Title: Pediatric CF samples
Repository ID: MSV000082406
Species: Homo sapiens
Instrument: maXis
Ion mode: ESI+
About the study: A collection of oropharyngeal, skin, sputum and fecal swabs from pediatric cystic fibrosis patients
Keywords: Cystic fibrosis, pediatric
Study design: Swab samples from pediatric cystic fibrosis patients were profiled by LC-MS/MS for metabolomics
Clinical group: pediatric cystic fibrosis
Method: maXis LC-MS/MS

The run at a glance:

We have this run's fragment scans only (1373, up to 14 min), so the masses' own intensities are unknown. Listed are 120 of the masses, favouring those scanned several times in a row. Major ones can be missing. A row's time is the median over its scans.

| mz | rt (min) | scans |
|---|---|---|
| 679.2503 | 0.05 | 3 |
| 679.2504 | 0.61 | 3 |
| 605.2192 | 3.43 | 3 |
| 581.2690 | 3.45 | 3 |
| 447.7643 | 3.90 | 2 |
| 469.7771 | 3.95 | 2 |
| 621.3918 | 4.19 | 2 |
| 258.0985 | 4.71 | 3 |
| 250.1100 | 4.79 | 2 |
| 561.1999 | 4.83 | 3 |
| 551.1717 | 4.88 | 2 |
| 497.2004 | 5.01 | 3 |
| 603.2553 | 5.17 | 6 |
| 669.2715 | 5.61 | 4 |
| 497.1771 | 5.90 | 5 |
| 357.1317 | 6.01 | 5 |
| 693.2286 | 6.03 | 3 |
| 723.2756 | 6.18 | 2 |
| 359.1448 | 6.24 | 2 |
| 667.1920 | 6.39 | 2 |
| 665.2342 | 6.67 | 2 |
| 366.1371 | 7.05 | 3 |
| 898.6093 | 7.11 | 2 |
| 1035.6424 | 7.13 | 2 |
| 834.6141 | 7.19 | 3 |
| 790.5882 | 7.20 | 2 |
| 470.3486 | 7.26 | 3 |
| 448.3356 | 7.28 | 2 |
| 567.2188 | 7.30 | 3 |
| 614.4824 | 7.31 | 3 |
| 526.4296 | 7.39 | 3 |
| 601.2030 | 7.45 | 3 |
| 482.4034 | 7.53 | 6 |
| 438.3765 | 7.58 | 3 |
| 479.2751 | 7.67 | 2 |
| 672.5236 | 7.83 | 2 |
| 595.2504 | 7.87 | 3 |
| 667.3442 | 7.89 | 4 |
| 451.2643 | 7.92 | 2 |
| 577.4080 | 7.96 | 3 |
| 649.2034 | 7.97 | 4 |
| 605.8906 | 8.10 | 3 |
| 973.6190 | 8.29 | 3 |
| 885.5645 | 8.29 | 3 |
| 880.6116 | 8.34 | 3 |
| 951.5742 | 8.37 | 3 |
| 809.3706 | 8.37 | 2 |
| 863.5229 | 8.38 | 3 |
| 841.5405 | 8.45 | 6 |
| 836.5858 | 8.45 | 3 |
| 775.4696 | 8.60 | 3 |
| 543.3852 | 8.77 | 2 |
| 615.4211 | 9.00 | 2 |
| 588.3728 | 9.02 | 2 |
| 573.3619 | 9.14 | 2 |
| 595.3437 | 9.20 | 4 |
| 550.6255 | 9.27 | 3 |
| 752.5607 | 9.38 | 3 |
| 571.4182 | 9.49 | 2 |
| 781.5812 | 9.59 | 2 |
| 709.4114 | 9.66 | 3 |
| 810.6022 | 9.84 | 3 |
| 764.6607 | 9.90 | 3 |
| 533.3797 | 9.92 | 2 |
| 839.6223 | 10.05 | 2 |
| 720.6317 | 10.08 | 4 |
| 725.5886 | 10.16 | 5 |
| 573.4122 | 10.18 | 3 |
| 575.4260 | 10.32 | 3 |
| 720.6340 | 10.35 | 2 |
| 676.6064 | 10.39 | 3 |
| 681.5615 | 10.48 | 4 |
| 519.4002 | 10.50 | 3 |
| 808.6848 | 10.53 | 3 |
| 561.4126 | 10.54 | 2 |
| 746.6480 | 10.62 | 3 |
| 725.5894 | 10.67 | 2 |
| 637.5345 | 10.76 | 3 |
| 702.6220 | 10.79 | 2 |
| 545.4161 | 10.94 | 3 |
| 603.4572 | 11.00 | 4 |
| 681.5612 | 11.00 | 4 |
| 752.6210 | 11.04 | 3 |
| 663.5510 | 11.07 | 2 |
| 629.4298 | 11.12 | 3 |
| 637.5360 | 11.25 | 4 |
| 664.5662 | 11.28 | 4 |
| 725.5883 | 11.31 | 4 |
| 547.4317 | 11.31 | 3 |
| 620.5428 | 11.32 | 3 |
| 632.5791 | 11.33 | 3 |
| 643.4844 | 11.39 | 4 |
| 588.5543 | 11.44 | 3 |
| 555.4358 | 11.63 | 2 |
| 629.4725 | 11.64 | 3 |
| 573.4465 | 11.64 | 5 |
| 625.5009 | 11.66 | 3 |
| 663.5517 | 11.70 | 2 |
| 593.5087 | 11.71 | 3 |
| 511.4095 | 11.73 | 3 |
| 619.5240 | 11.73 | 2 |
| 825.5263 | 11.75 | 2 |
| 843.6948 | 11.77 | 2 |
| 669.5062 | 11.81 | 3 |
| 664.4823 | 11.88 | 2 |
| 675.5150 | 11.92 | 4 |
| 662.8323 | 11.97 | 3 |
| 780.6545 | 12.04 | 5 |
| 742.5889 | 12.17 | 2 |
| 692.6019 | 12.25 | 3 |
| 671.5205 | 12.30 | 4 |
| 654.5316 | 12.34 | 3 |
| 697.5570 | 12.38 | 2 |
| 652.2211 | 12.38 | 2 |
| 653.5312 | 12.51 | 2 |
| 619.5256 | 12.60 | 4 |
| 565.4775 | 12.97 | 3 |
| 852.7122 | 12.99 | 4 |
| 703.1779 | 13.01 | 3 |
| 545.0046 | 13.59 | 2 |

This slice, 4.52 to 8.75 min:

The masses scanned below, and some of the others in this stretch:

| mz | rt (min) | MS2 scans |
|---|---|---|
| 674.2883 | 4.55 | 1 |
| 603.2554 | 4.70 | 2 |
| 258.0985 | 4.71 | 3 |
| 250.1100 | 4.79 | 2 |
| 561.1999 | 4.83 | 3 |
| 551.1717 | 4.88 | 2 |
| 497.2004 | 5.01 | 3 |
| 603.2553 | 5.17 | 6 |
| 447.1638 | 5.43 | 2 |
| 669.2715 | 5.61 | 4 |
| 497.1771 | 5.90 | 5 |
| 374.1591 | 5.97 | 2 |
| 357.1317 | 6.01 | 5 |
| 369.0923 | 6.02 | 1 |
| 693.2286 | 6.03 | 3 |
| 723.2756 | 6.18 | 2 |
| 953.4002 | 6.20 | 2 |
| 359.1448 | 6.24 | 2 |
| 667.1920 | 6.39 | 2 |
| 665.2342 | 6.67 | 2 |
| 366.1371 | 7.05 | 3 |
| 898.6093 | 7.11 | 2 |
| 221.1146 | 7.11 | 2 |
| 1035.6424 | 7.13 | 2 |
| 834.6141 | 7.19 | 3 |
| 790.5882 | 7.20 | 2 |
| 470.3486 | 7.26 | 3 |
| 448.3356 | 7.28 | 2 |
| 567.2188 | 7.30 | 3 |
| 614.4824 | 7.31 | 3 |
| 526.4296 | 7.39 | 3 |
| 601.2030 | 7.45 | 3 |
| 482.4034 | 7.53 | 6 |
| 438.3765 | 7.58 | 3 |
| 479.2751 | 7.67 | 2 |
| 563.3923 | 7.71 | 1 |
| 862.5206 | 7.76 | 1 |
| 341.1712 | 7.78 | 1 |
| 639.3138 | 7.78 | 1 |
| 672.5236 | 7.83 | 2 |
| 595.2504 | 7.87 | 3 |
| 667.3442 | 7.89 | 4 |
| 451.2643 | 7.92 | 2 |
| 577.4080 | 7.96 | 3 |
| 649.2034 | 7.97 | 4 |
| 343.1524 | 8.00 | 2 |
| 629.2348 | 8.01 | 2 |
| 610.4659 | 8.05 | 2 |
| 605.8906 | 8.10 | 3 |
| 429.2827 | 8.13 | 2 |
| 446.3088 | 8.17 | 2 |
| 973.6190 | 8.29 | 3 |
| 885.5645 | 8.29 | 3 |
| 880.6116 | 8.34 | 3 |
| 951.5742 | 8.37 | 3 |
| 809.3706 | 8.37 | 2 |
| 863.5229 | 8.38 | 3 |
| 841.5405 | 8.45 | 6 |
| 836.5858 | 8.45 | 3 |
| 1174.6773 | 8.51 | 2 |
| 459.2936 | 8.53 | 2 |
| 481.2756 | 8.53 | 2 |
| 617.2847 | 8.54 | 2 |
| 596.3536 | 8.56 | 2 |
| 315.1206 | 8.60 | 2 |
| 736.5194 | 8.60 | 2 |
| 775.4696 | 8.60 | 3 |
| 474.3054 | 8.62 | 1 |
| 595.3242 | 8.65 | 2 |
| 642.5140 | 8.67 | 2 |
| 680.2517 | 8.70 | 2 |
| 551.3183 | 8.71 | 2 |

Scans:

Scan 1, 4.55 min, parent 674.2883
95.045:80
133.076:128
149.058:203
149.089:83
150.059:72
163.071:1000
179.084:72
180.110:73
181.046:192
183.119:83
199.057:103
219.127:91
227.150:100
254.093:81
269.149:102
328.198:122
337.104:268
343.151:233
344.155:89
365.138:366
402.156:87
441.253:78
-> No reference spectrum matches. No confident formula. By mass alone: 133.076 C8H9N2+.

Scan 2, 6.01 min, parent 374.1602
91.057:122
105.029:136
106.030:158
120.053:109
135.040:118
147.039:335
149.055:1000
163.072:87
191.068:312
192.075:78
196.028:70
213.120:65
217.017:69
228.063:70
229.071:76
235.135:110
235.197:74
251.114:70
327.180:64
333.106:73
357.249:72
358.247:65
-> Ion formula probably C20H24NO6+. This scan alone may not settle the call. Much of the strong signal is not assigned to this ion.

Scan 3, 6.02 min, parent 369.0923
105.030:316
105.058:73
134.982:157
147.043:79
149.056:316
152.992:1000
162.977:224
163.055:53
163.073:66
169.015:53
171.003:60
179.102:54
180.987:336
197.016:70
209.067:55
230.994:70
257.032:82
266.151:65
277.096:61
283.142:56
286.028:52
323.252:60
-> Ion formula probably C18H18NaO7+. This scan alone may not settle the call. Much of the strong signal is not assigned to this ion.

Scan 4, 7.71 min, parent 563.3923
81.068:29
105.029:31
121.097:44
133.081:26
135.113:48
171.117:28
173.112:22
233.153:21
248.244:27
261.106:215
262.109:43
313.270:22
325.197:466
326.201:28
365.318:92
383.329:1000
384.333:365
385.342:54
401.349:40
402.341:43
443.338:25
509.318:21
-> Ion C33H55O7+, likely [M+H]+ of C33H54O7; structure open. Much of the strong signal is not assigned to this ion.

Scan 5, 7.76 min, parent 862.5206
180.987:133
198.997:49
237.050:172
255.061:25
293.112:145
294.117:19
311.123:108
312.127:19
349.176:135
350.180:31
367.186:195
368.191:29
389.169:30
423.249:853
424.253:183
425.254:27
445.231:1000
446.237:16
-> Ion formula probably C40H82NO14P2+. Another ion of the same compound would help confirm this.
Annotated peaks:
  311.123 C12H24O7P+
  349.176 C16H30O6P+
  367.186 C16H32O7P+
  423.249 C20H40O7P+
  445.231 C21H35NO9+•

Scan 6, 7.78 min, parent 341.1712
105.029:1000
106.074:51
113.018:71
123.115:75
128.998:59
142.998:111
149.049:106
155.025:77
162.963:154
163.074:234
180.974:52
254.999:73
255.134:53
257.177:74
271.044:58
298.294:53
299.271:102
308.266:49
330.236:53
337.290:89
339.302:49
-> Ion formula probably C16H30KO5+. Another ion of the same compound would help confirm this. Much of the strong signal is not assigned to this ion.

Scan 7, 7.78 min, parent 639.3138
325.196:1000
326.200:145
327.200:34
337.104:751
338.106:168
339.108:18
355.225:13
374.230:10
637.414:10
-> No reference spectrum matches. Tentative formulas, best first: C34H48NaO10+, score 0.12.

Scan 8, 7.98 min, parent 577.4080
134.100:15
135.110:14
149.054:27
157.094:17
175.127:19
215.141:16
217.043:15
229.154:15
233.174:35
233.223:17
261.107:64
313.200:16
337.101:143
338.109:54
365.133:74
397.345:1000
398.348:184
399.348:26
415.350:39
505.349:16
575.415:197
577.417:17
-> Ion formula probably C34H57O7+. This scan alone may not settle the call.
Candidates for C34H56O7 [M+H]+, with the chance of each:
  CC(C)C(C)CCC(C)C1CCC2C3CC=C4CC(OC5OC(CO)C(O)C(O)C5O)CCC4(C)C3C(=O)CC12C: 0.11
  CC1CCC2(CC3CC4C5CCC6CC(OC7OC(CO)C(O)C(O)C7O)CCC6(C)C5CCC4(C)C3C2C)OC1: 0.07
  none of these: 0.82
Annotated peaks:
  397.345 C28H45O+ loss of C6H12O6

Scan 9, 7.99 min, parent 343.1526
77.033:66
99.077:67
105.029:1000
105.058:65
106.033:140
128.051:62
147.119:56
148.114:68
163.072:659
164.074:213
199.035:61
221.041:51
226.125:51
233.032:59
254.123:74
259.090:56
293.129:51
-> Ion formula C20H23O5+; adduct and structure open. Much of the strong signal is not assigned to this ion.

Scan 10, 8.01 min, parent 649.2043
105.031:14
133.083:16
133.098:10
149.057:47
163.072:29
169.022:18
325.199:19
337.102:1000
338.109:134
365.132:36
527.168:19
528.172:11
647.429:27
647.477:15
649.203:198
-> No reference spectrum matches. Tentative formulas, best first: C24H38N2NaO17+, score 0.12.

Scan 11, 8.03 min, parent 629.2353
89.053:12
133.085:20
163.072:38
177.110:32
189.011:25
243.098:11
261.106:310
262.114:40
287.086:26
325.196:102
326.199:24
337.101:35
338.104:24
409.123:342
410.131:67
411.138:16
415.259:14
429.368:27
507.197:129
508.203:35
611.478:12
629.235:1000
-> Ion formula probably C34H38NaO10+.
Annotated peaks:
  163.072 C8H12NaO2+
  409.123 C21H22NaO7+
  410.131 C21H23NaO7+•
  507.197 C27H32NaO8+ loss of C7H6O2
  508.203 C27H33NaO8+•
  629.235 C34H38NaO10+ (precursor)

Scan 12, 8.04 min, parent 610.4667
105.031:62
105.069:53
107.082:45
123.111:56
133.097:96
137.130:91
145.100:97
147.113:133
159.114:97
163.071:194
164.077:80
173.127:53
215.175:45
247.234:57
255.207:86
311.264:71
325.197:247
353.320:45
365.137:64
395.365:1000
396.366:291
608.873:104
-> Ion formula C35H64NO7+; adduct and structure open. This scan alone may not settle the call. Much of the strong signal is not assigned to this ion.

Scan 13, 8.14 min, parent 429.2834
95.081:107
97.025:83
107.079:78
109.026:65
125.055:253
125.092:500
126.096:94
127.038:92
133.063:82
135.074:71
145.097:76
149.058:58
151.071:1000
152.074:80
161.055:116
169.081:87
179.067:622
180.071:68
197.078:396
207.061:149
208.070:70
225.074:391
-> Ion formula probably C23H41O7+. Another ion of the same compound would help confirm this. Much of the strong signal is not assigned to this ion.

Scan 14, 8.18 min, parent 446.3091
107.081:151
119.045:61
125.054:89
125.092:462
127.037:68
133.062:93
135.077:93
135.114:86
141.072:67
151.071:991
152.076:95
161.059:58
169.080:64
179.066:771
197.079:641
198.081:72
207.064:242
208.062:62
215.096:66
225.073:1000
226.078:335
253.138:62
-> Ion C23H44NO7+, likely [M+NH4]+ of C23H40O7; structure open. Much of the strong signal is not assigned to this ion.

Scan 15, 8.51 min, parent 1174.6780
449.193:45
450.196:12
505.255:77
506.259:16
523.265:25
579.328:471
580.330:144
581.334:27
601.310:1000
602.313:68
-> Ion formula probably C56H106NO20P2+. Another ion of the same compound would help confirm this. Much of the strong signal is not assigned to this ion.

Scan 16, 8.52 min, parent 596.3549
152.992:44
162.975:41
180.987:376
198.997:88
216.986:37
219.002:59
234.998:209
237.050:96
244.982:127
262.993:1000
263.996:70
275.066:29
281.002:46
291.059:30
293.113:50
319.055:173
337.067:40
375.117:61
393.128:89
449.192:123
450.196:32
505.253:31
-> Ion formula probably C28H55NO10P+. Another ion of the same compound would help confirm this.

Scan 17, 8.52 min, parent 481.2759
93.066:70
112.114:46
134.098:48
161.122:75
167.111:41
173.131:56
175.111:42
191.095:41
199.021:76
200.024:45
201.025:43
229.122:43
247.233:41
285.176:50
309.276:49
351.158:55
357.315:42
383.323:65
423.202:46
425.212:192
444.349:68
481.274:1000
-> Ion formula probably C24H42NaO8+. Another ion of the same compound would help confirm this.

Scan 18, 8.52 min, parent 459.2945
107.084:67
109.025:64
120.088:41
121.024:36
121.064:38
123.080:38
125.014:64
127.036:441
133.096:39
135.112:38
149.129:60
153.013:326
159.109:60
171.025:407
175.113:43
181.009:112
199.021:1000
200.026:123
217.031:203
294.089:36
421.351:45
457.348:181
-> Ion formula probably C24H43O8+. This scan alone may not settle the call. Much of the strong signal is not assigned to this ion.

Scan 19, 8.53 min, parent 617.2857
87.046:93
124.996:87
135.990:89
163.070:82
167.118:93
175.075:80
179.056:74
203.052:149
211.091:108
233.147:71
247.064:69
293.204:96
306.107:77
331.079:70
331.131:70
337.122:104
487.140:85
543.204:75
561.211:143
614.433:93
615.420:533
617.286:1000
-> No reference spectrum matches. No confident formula. By mass alone: 167.118 C9H15N2O+.

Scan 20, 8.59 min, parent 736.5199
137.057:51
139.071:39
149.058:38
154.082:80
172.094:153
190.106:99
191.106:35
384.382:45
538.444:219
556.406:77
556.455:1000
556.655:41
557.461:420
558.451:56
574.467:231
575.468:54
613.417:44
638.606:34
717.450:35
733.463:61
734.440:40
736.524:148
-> Ion C38H74NO12+, likely [M+H]+ of C38H73NO12; structure open.
Candidates for C38H73NO12 [M+H]+, with the chance of each:
  CCCCCCCCCCCCCCCCCCCCCCC(O)C(=O)NC(COC1OC(CO)C(O)C(O)C1O)C(O)C(O)CCCC(=O)O (in silico): 0.13
  none of these: 0.87
Annotated peaks:
  190.106 C8H16NO4+
  384.382 C24H50NO2+
  538.444 C32H60NO5+ loss of C6H14O7
  556.406 C27H58NO10+ loss of C11H16O2
  556.455 C32H62NO6+ loss of C6H12O6
  558.451 C35H60NO4+
  574.467 C32H64NO7+ loss of C6H10O5
  613.417 C30H61O12+ loss of C8H13N
  736.524 C38H74NO12+ (precursor)

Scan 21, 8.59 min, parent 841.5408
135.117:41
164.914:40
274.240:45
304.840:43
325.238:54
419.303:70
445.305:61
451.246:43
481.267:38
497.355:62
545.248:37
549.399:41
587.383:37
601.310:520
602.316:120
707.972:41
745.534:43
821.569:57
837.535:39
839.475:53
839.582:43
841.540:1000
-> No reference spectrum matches. No confident formula. By mass alone: 135.117 C10H15+.

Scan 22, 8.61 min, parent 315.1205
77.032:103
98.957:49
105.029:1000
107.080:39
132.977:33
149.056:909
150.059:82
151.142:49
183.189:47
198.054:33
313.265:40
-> Ion formula C18H19O5+; adduct and structure open. This scan alone may not settle the call. Much of the strong signal is not assigned to this ion.

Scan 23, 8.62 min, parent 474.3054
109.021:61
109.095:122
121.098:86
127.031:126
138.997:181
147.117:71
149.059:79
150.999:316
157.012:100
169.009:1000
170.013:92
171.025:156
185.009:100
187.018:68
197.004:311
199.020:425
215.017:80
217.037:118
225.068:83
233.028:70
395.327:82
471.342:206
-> Ion formula probably C24H44NO8+. This scan alone may not settle the call. Much of the strong signal is not assigned to this ion.

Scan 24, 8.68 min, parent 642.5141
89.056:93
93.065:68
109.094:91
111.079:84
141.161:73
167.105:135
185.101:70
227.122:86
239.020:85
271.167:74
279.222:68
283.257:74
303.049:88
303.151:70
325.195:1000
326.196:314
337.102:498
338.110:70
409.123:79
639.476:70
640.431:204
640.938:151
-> Ion formula C33H72NO10+; adduct and structure open. This scan alone may not settle the call.

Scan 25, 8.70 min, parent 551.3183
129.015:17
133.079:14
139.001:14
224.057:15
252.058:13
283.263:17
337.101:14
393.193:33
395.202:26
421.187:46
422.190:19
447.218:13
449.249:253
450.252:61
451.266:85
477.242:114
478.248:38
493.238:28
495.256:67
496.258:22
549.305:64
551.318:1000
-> Ion C28H48NaO9+, likely [M+Na]+ of C28H48O9; structure open. Another ion of the same compound would help confirm this.
Annotated peaks:
  129.015 C3H6NaO4+
  283.263 C18H35O2+
  395.202 C19H32NaO7+ loss of C9H16O2
  449.249 C23H38NaO7+ loss of C5H10O2
  477.242 C24H38NaO8+ loss of C4H10O
  493.238 C24H38NaO9+ loss of C4H10
  495.256 C24H40NaO9+ loss of C4H8
  551.318 C28H48NaO9+ (precursor)

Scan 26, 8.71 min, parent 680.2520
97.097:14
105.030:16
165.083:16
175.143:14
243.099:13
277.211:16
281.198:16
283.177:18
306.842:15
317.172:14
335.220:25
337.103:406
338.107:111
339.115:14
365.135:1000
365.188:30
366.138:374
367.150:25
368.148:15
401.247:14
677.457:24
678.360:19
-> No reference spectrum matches. Tentative formulas, best first: C30H43NNaO15+, score 0.08.

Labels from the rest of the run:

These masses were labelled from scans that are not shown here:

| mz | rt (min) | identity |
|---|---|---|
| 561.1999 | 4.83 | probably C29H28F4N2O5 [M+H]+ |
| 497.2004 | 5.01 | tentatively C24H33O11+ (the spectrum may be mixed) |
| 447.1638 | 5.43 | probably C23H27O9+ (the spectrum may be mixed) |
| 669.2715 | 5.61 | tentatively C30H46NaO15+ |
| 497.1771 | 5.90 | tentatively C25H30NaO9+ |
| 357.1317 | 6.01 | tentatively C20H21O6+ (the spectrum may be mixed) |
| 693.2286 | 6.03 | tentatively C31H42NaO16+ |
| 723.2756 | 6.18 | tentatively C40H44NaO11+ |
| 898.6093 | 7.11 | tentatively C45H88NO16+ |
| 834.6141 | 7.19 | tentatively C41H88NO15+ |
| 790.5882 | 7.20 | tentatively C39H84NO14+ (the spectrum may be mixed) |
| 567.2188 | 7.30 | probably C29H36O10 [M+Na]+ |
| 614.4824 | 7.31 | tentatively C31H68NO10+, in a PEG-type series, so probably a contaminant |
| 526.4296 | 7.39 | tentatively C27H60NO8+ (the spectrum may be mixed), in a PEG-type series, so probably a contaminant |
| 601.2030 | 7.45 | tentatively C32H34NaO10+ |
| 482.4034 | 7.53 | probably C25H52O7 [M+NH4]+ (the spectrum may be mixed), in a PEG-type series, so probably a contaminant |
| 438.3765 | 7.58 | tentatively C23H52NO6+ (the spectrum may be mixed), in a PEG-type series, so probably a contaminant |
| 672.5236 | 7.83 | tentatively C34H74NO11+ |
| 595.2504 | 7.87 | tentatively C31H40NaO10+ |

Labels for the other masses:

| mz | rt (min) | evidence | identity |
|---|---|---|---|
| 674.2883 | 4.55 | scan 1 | unassigned |
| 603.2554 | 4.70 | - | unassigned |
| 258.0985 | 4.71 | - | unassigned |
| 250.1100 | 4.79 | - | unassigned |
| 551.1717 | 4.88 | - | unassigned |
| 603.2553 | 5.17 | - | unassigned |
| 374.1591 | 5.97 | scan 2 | tentatively C20H24NO6+ (the spectrum may be mixed) |
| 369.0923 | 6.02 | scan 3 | tentatively C18H18NaO7+ (the spectrum may be mixed) |
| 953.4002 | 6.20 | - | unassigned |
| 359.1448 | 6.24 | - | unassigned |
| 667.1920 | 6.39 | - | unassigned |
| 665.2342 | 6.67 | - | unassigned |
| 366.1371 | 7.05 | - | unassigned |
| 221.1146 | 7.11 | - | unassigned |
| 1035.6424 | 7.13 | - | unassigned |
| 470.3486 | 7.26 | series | probably a PEG-type polymer or detergent, one of a series with steps of C2H4O |
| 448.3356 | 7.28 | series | probably a PEG-type polymer or detergent, one of a series with steps of C2H4O |
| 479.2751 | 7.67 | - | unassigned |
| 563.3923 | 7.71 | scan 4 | probably C33H54O7 [M+H]+ (the spectrum may be mixed) |
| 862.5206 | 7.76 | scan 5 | tentatively C40H82NO14P2+ |
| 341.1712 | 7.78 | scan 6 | tentatively C16H30KO5+ (the spectrum may be mixed) |
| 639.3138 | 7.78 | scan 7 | unassigned |
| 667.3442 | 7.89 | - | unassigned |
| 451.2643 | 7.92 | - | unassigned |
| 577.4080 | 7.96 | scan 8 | tentatively C34H57O7+ |
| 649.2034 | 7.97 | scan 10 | unassigned |
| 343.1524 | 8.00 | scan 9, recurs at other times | probably C20H23O5+ (the spectrum may be mixed) (perhaps background, or a peak's tail) |
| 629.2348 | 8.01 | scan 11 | tentatively C34H38NaO10+ |
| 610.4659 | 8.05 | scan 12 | probably C35H64NO7+ (the spectrum may be mixed) |
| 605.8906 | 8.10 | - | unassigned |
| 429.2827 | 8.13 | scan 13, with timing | probably [M+H]+ of the molecule that gives 446.3088 (C23H40O7) |
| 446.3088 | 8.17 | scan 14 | probably C23H40O7 [M+NH4]+ (the spectrum may be mixed) |
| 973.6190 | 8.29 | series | probably a PEG-type polymer or detergent, one of a series with steps of C2H4O |
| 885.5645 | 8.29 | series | probably a PEG-type polymer or detergent, one of a series with steps of C2H4O |
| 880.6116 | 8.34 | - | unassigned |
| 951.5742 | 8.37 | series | probably a PEG-type polymer or detergent, one of a series with steps of C2H4O |
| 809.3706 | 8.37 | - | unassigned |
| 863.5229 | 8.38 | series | probably a PEG-type polymer or detergent, one of a series with steps of C2H4O |
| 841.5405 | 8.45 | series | probably a PEG-type polymer or detergent, one of a series with steps of C2H4O |
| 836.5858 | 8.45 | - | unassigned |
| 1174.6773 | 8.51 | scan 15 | tentatively C56H106NO20P2+ (the spectrum may be mixed) |
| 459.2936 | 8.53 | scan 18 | tentatively C24H43O8+ (the spectrum may be mixed) |
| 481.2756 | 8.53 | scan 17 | tentatively C24H42NaO8+ |
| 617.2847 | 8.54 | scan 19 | unassigned |
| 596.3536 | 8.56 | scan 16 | tentatively C28H55NO10P+ |
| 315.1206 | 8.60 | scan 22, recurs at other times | probably C18H19O5+ (the spectrum may be mixed) (perhaps background, or a peak's tail) |
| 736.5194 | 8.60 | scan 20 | probably C38H73NO12 [M+H]+ |
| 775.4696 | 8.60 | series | probably a PEG-type polymer or detergent, one of a series with steps of C2H4O |
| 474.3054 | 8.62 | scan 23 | tentatively C24H44NO8+ (the spectrum may be mixed) |
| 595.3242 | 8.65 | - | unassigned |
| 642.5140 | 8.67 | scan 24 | probably C33H72NO10+ |
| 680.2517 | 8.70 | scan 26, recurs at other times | unassigned (perhaps background, or a peak's tail) |
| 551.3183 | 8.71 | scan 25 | probably C28H48O9 [M+Na]+ |

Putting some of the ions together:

- At 8.17 min, 2 masses probably come from one molecule, C23H40O7: 446.3088 [M+NH4]+ and 429.2827 [M+H]+.